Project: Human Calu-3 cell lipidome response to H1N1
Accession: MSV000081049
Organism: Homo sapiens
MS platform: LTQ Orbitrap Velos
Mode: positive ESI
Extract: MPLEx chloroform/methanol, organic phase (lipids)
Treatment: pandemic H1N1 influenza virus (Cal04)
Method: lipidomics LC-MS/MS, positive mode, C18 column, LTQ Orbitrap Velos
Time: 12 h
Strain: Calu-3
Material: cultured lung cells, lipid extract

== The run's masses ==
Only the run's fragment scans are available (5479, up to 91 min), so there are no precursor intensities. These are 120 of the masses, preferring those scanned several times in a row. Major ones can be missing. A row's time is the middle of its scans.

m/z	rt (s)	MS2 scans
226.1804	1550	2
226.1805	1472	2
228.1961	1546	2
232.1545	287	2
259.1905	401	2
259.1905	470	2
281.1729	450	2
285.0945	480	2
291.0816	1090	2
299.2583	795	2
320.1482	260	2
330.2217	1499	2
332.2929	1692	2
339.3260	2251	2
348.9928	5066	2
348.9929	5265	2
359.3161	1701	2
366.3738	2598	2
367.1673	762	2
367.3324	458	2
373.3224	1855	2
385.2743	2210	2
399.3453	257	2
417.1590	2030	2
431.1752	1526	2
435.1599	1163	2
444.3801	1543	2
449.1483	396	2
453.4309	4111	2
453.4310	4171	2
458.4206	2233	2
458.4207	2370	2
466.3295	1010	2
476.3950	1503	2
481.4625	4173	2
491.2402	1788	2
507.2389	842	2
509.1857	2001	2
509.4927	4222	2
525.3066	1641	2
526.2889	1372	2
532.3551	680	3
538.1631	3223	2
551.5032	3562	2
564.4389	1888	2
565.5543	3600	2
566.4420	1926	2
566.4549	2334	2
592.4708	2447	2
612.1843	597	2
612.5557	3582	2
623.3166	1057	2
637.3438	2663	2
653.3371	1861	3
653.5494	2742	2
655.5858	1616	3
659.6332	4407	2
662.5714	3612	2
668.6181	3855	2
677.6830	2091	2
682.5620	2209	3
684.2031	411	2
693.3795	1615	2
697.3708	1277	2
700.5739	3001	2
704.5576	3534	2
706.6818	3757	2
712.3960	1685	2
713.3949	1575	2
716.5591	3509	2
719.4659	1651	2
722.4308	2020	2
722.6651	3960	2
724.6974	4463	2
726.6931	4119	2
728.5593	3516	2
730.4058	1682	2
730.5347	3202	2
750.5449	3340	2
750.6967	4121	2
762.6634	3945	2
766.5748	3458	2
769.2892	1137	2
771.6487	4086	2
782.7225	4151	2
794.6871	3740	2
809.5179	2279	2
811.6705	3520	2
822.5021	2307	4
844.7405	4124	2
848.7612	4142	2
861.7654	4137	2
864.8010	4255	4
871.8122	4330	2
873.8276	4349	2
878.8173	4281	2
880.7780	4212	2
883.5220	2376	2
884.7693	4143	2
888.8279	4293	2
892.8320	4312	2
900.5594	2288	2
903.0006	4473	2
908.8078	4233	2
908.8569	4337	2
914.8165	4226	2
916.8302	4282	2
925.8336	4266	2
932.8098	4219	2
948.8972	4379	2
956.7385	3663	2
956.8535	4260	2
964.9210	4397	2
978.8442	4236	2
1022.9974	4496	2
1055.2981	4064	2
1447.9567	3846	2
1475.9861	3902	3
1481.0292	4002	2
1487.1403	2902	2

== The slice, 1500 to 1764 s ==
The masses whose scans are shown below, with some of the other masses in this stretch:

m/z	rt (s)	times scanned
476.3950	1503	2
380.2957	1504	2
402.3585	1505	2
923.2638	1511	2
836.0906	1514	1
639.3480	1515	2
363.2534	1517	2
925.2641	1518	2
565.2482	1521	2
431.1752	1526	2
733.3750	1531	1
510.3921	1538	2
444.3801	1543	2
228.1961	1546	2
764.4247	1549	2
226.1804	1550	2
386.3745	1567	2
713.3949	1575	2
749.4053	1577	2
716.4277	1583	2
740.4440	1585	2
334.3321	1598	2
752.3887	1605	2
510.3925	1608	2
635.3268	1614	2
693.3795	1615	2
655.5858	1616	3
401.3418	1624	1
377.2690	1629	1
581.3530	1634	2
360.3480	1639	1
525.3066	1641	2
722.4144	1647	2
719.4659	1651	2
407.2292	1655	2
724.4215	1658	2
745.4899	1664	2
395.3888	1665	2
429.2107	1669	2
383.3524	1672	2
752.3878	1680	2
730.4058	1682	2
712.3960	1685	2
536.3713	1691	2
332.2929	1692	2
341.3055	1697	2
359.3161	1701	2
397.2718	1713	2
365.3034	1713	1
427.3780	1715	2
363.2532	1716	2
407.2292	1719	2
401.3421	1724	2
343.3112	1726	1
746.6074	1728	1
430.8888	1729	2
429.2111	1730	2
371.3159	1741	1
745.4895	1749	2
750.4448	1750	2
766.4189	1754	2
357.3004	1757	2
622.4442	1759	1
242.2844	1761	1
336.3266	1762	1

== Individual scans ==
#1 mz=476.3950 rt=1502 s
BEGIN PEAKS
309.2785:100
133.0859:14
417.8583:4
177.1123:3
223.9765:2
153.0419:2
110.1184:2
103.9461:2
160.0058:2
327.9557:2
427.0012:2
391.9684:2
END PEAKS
Ion formula probably C26H54NO6+. Some main peaks are unassigned, so the spectrum may be mixed.

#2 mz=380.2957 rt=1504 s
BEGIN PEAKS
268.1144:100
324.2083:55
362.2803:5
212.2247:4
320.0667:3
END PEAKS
The ion is C26H38NO+. A better scan would help confirm this.

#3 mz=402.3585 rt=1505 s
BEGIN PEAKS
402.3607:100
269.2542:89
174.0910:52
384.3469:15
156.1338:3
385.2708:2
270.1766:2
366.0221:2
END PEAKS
The ion is C23H48NO4+. A better scan would help confirm this.

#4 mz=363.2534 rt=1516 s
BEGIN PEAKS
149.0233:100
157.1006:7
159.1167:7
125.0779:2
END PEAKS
Ion C22H35O4+, likely [M+H]+ of C22H34O4; structure open. (p = 0.91). Class: Benzene and substituted derivatives.
Structure candidates for C22H34O4 [M+H]+, most likely first: Diisoheptyl phthalate, CC(C)CCCCOC(=O)c1ccccc1C(=O)OCCCCC(C)C 0.08 | Diheptyl phthalate, CCCCCCCOC(=O)c1ccccc1C(=O)OCCCCCCC 0.05 | none of these 0.87
Assigned peaks: 149.0233 C8H5O3+ | 157.1006 C12H13+ | 159.1167 C12H15+

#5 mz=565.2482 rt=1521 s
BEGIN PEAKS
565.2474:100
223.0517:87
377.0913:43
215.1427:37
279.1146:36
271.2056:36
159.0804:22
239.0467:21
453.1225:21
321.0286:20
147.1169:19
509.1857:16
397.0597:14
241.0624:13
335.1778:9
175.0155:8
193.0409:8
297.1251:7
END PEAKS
Ion formula probably C29H43O7P2+. (p = 0.58).
Assigned peaks: 147.1169 C11H15+ | 159.0804 C11H11O+ | 175.0155 C6H8O4P+ | 215.1427 C15H19O+ | 223.0517 C11H12O3P+ | 239.0467 C11H12O4P+ | 241.0624 C11H14O4P+ | 271.2056 C19H27O+ | 279.1146 C15H20O3P+ | 297.1251 C15H22O4P+ | 321.0286 C11H15O7P2+ | 377.0913 C15H23O7P2+ | 397.0597 C17H19O7P2+ | 453.1225 C21H27O7P2+ | 509.1857 C25H35O7P2+ | 565.2474 C29H43O7P2+ precursor

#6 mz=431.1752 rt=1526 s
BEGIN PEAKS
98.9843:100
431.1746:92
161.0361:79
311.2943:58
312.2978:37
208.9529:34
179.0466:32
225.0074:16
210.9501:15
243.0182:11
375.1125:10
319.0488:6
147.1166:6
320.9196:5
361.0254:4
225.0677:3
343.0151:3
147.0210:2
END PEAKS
Ion formula probably C20H33O6P2+.

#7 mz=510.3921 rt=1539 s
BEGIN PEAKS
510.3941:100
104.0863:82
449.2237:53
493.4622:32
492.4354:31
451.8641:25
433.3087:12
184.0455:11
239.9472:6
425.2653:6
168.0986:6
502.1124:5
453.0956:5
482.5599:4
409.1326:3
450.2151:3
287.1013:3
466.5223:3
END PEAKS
Ion formula probably C26H57NO6P+. A better scan would help confirm this. Some main peaks are unassigned, so the spectrum may be mixed.

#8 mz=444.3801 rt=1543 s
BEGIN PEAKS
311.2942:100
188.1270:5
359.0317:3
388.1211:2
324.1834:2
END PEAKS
Tentative formulas, best first: C24H50N3O4+, score 0.30.

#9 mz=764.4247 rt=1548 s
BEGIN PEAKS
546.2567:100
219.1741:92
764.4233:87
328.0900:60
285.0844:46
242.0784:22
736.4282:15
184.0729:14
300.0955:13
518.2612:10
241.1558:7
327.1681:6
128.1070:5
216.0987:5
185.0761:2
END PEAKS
Ion formula probably C44H59N3NaO7+. (p = 0.50).
Assigned peaks: 128.1070 C7H14NO+ | 219.1741 C15H23O+ | 285.0844 C13H14N2NaO4+ | 300.0955 C13H15N3NaO4+ | 327.1681 C17H24N2NaO3+ | 328.0900 C14H15N3NaO5+ | 518.2612 C28H37N3NaO5+ | 546.2567 C29H37N3NaO6+ | 736.4282 C43H59N3NaO6+ | 764.4233 C44H59N3NaO7+ precursor

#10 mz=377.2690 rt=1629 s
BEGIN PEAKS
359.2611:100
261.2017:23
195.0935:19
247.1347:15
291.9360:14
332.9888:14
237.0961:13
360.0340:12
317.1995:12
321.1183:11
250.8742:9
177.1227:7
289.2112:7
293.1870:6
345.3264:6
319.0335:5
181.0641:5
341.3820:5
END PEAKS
Ion formula probably C23H37O4+.

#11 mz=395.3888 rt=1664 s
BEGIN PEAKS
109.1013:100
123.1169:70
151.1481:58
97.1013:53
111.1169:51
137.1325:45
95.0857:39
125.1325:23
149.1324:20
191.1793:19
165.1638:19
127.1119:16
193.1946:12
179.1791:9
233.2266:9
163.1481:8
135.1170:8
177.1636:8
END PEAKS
Ion C26H51O2+, likely [M+H]+ of C26H50O2; structure open. (p = 0.80).
Assigned peaks: 95.0857 C7H11+ | 97.1013 C7H13+ | 109.1013 C8H13+ | 111.1169 C8H15+ | 123.1169 C9H15+ | 125.1325 C9H17+ | 127.1119 C8H15O+ | 135.1170 C10H15+ | 137.1325 C10H17+ | 149.1324 C11H17+ | 151.1481 C11H19+ | 163.1481 C12H19+ | 165.1638 C12H21+ | 177.1636 C13H21+ | 179.1791 C13H23+ | 191.1793 C14H23+ | 193.1946 C14H25+

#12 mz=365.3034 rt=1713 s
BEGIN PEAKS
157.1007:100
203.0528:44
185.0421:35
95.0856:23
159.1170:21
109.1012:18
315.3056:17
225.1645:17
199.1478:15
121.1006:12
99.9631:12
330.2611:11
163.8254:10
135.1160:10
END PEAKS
By mass alone: 159.1170 C12H15+, 157.1007 C12H13+, 135.1160 C10H15+, 121.1006 C9H13+, 109.1012 C8H13+, 95.0856 C7H11+.

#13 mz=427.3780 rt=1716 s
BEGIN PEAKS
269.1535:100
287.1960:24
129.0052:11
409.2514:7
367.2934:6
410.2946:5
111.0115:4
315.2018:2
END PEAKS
The ion is C26H51O4+. A better scan would help confirm this. Some main peaks are unassigned, so the spectrum may be mixed.

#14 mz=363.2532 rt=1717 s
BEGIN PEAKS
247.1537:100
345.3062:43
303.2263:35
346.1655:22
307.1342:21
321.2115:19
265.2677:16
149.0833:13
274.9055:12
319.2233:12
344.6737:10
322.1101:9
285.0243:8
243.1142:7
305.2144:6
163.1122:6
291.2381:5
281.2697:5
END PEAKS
Ion formula probably C22H35O4+. Some main peaks are unassigned, so the spectrum may be mixed.

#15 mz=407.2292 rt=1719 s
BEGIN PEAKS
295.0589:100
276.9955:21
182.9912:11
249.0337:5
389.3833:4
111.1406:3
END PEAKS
Ion formula probably C20H39O4S2+. A better scan would help confirm this. Some main peaks are unassigned, so the spectrum may be mixed.

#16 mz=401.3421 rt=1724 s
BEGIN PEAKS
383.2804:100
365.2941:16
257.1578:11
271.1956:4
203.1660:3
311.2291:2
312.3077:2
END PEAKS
The ion is C27H45O2+. A better scan would help confirm this. Some main peaks are unassigned, so the spectrum may be mixed.

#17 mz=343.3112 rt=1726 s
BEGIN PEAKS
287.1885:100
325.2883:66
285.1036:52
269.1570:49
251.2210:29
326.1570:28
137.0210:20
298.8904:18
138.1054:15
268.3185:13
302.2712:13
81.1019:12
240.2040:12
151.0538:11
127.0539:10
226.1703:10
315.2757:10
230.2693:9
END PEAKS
By mass alone: 127.0539 C10H7+.

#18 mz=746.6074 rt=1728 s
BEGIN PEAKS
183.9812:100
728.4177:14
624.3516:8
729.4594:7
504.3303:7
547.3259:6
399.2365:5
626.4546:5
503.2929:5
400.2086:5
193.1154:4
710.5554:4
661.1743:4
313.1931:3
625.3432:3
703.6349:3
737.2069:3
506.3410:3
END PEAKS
Ion formula probably C42H85NO7P+. A better scan would help confirm this.

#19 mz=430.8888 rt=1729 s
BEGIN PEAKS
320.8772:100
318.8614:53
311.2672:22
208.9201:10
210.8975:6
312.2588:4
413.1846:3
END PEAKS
Reads as inorganic or metal-containing ion. A better scan would help confirm this. (p = 0.78)

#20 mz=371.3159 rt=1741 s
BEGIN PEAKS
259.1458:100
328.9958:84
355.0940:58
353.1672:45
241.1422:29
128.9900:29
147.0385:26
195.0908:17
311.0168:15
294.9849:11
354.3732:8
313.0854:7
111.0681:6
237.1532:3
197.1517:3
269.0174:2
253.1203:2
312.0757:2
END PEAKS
Ion formula probably C22H43O4+. A better scan would help confirm this. Some main peaks are unassigned, so the spectrum may be mixed.

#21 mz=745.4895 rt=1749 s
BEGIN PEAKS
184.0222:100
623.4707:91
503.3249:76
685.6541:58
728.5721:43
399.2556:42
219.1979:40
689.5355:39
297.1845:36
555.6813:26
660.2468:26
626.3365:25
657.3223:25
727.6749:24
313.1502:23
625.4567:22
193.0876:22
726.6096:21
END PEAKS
Tentatively CC(C)(C)c1cc(O)ccc1Cn1c(=O)n(Cc2cc(C(C)(C)C)c(O)c(C(C)(C)C)c2)c(=O)n(Cc2cc(C(C)(C)C)c(O)c(C(C)(C)C)c2)c1=O or a related isomer (C44H61N3O6, [M+NH4]+). This ion alone may not settle the call. (p = 0.51).
Assigned peaks: 184.0222 C5H4N4O4+• | 193.0876 C14H11N+• | 219.1979 C15H25N+• | 297.1845 C20H25O2+ | 313.1502 C13H21N4O5+ | 399.2556 C26H31N4+ | 625.4567 C38H61N2O5+

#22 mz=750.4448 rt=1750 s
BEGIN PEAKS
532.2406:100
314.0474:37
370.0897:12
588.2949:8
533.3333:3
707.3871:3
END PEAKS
Appears at about the same time as scan 21, and together they fit one molecule, C44H61N3O6, as [M+NH4]+ there and [M+Na]+ here. So this ion is probably C44H61N3NaO6+.
Structure candidates for C44H61N3O6 [M+Na]+, most likely first: CC(C)(C)c1cc(Cn2c(=O)n(Cc3cc(C(C)(C)C)c(O)c(C(C)(C)C)c3)c(=O)n(Cc3cc(C(C)(C)C)c(O)c(C(C)(C)C)c3)c2=O)ccc1O 0.17 | none of these 0.83
Assigned peaks: 532.2406 C28H35N3NaO6+

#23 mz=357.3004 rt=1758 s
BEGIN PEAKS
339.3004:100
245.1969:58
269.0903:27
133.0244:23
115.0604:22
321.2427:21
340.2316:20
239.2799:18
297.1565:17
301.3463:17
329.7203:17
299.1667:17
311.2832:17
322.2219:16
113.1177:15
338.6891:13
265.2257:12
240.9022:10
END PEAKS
Ion formula probably C21H41O4+. A better scan would help confirm this.

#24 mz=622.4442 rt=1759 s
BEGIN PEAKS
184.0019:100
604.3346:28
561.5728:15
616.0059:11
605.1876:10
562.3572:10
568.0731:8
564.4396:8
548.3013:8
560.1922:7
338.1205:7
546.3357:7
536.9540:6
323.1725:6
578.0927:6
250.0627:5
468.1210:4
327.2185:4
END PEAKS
Ion formula probably C32H65NO8P+. A better scan would help confirm this.

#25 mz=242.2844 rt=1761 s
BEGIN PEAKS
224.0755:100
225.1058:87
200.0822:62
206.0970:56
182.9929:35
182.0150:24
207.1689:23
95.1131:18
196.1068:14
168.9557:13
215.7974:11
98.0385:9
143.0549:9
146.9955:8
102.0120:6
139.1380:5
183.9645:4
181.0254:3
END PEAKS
The ion is C16H36N+. Some main peaks are unassigned, so the spectrum may be mixed.

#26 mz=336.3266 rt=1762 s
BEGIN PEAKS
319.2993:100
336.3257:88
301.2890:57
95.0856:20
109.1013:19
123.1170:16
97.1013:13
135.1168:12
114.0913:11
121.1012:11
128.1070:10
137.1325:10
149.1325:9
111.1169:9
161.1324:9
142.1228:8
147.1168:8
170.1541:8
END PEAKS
Tentatively the lipid FA 22:2 amide (C22H41NO, [M+H]+). (p = 0.63).
Assigned peaks: 95.0856 C7H11+ | 97.1013 C7H13+ | 109.1013 C8H13+ | 111.1169 C8H15+ | 114.0913 C6H12NO+ | 121.1012 C9H13+ | 123.1170 C9H15+ | 128.1070 C7H14NO+ | 135.1168 C10H15+ | 137.1325 C10H17+ | 142.1228 C8H16NO+ | 147.1168 C11H15+ | 149.1325 C11H17+ | 161.1324 C12H17+ | 170.1541 C10H20NO+ | 301.2890 C22H37+ | 319.2993 C22H39O+ | 336.3257 C22H42NO+ precursor

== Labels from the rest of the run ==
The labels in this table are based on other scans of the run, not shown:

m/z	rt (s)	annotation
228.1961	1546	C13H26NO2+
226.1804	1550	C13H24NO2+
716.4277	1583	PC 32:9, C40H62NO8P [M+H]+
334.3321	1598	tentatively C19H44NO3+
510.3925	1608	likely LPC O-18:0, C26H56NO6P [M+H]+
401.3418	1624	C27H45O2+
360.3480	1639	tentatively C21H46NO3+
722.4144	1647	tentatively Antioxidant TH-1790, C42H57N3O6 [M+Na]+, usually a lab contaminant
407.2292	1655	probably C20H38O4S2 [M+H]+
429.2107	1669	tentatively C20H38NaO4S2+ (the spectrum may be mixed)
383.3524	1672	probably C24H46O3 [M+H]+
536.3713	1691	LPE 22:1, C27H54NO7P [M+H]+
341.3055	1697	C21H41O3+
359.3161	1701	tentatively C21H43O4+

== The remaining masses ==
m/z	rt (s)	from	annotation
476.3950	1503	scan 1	tentatively C26H54NO6+ (the spectrum may be mixed)
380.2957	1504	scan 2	probably C26H38NO+
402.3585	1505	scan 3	probably C23H48NO4+
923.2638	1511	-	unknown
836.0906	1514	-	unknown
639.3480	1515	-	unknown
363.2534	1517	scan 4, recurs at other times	probably C22H34O4 [M+H]+ (perhaps background, or a peak's tail)
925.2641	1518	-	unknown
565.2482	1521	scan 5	tentatively C29H43O7P2+
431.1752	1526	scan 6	tentatively C20H33O6P2+
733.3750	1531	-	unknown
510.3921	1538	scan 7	tentatively C26H57NO6P+ (the spectrum may be mixed)
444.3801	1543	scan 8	unknown
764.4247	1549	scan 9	tentatively C44H59N3NaO7+
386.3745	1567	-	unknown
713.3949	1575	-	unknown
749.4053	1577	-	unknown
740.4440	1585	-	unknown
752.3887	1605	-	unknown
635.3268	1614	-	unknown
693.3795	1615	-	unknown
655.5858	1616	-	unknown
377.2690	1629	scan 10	tentatively C23H37O4+
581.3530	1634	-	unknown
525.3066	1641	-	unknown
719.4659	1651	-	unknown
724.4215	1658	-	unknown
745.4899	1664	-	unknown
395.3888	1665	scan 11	probably C26H50O2 [M+H]+
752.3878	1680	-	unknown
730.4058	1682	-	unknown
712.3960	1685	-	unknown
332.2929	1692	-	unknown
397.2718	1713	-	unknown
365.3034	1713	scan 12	unknown
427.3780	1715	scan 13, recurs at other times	probably C26H51O4+ (the spectrum may be mixed) (perhaps background, or a peak's tail)
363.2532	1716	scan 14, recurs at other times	tentatively C22H35O4+ (the spectrum may be mixed) (perhaps background, or a peak's tail)
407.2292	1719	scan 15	tentatively C20H39O4S2+ (the spectrum may be mixed)
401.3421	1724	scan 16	probably C27H45O2+ (the spectrum may be mixed)
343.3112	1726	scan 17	unknown
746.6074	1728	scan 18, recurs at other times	tentatively C42H85NO7P+ (perhaps background, or a peak's tail)
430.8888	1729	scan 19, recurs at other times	probably an inorganic or metal-containing ion (perhaps background, or a peak's tail)
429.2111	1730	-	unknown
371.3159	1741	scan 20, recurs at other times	tentatively C22H43O4+ (the spectrum may be mixed) (perhaps background, or a peak's tail)
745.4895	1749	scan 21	tentatively CC(C)(C)c1cc(O)ccc1Cn1c(=O)n(Cc2cc(C(C)(C)C)c(O)c(C(C)(C)C)c2)c(=O)n(Cc2cc(C(C)(C)C)c(O)c(C(C)(C)C)c2)c1=O or an isomer, C44H61N3O6 [M+NH4]+, usually a lab contaminant
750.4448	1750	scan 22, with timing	probably [M+Na]+ of the molecule that gives 745.4895 (C44H61N3O6), usually a lab contaminant
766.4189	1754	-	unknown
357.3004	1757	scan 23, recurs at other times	tentatively C21H41O4+ (perhaps background, or a peak's tail)
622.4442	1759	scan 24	tentatively C32H65NO8P+
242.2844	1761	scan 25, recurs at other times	probably C16H36N+ (the spectrum may be mixed) (perhaps background, or a peak's tail)
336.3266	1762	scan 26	tentatively FA 22:2 amide, C22H41NO [M+H]+, usually a lab contaminant

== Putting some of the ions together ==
- At 1749 s, 2 masses probably come from one molecule, tentatively CC(C)(C)c1cc(O)ccc1Cn1c(=O)n(Cc2cc(C(C)(C)C)c(O)c(C(C)(C)C)c2)c(=O)n(Cc2cc(C(C)(C)C)c(O)c(C(C)(C)C)c2)c1=O or an isomer (C44H61N3O6), usually a lab contaminant: 745.4895 [M+NH4]+ and 750.4448 [M+Na]+.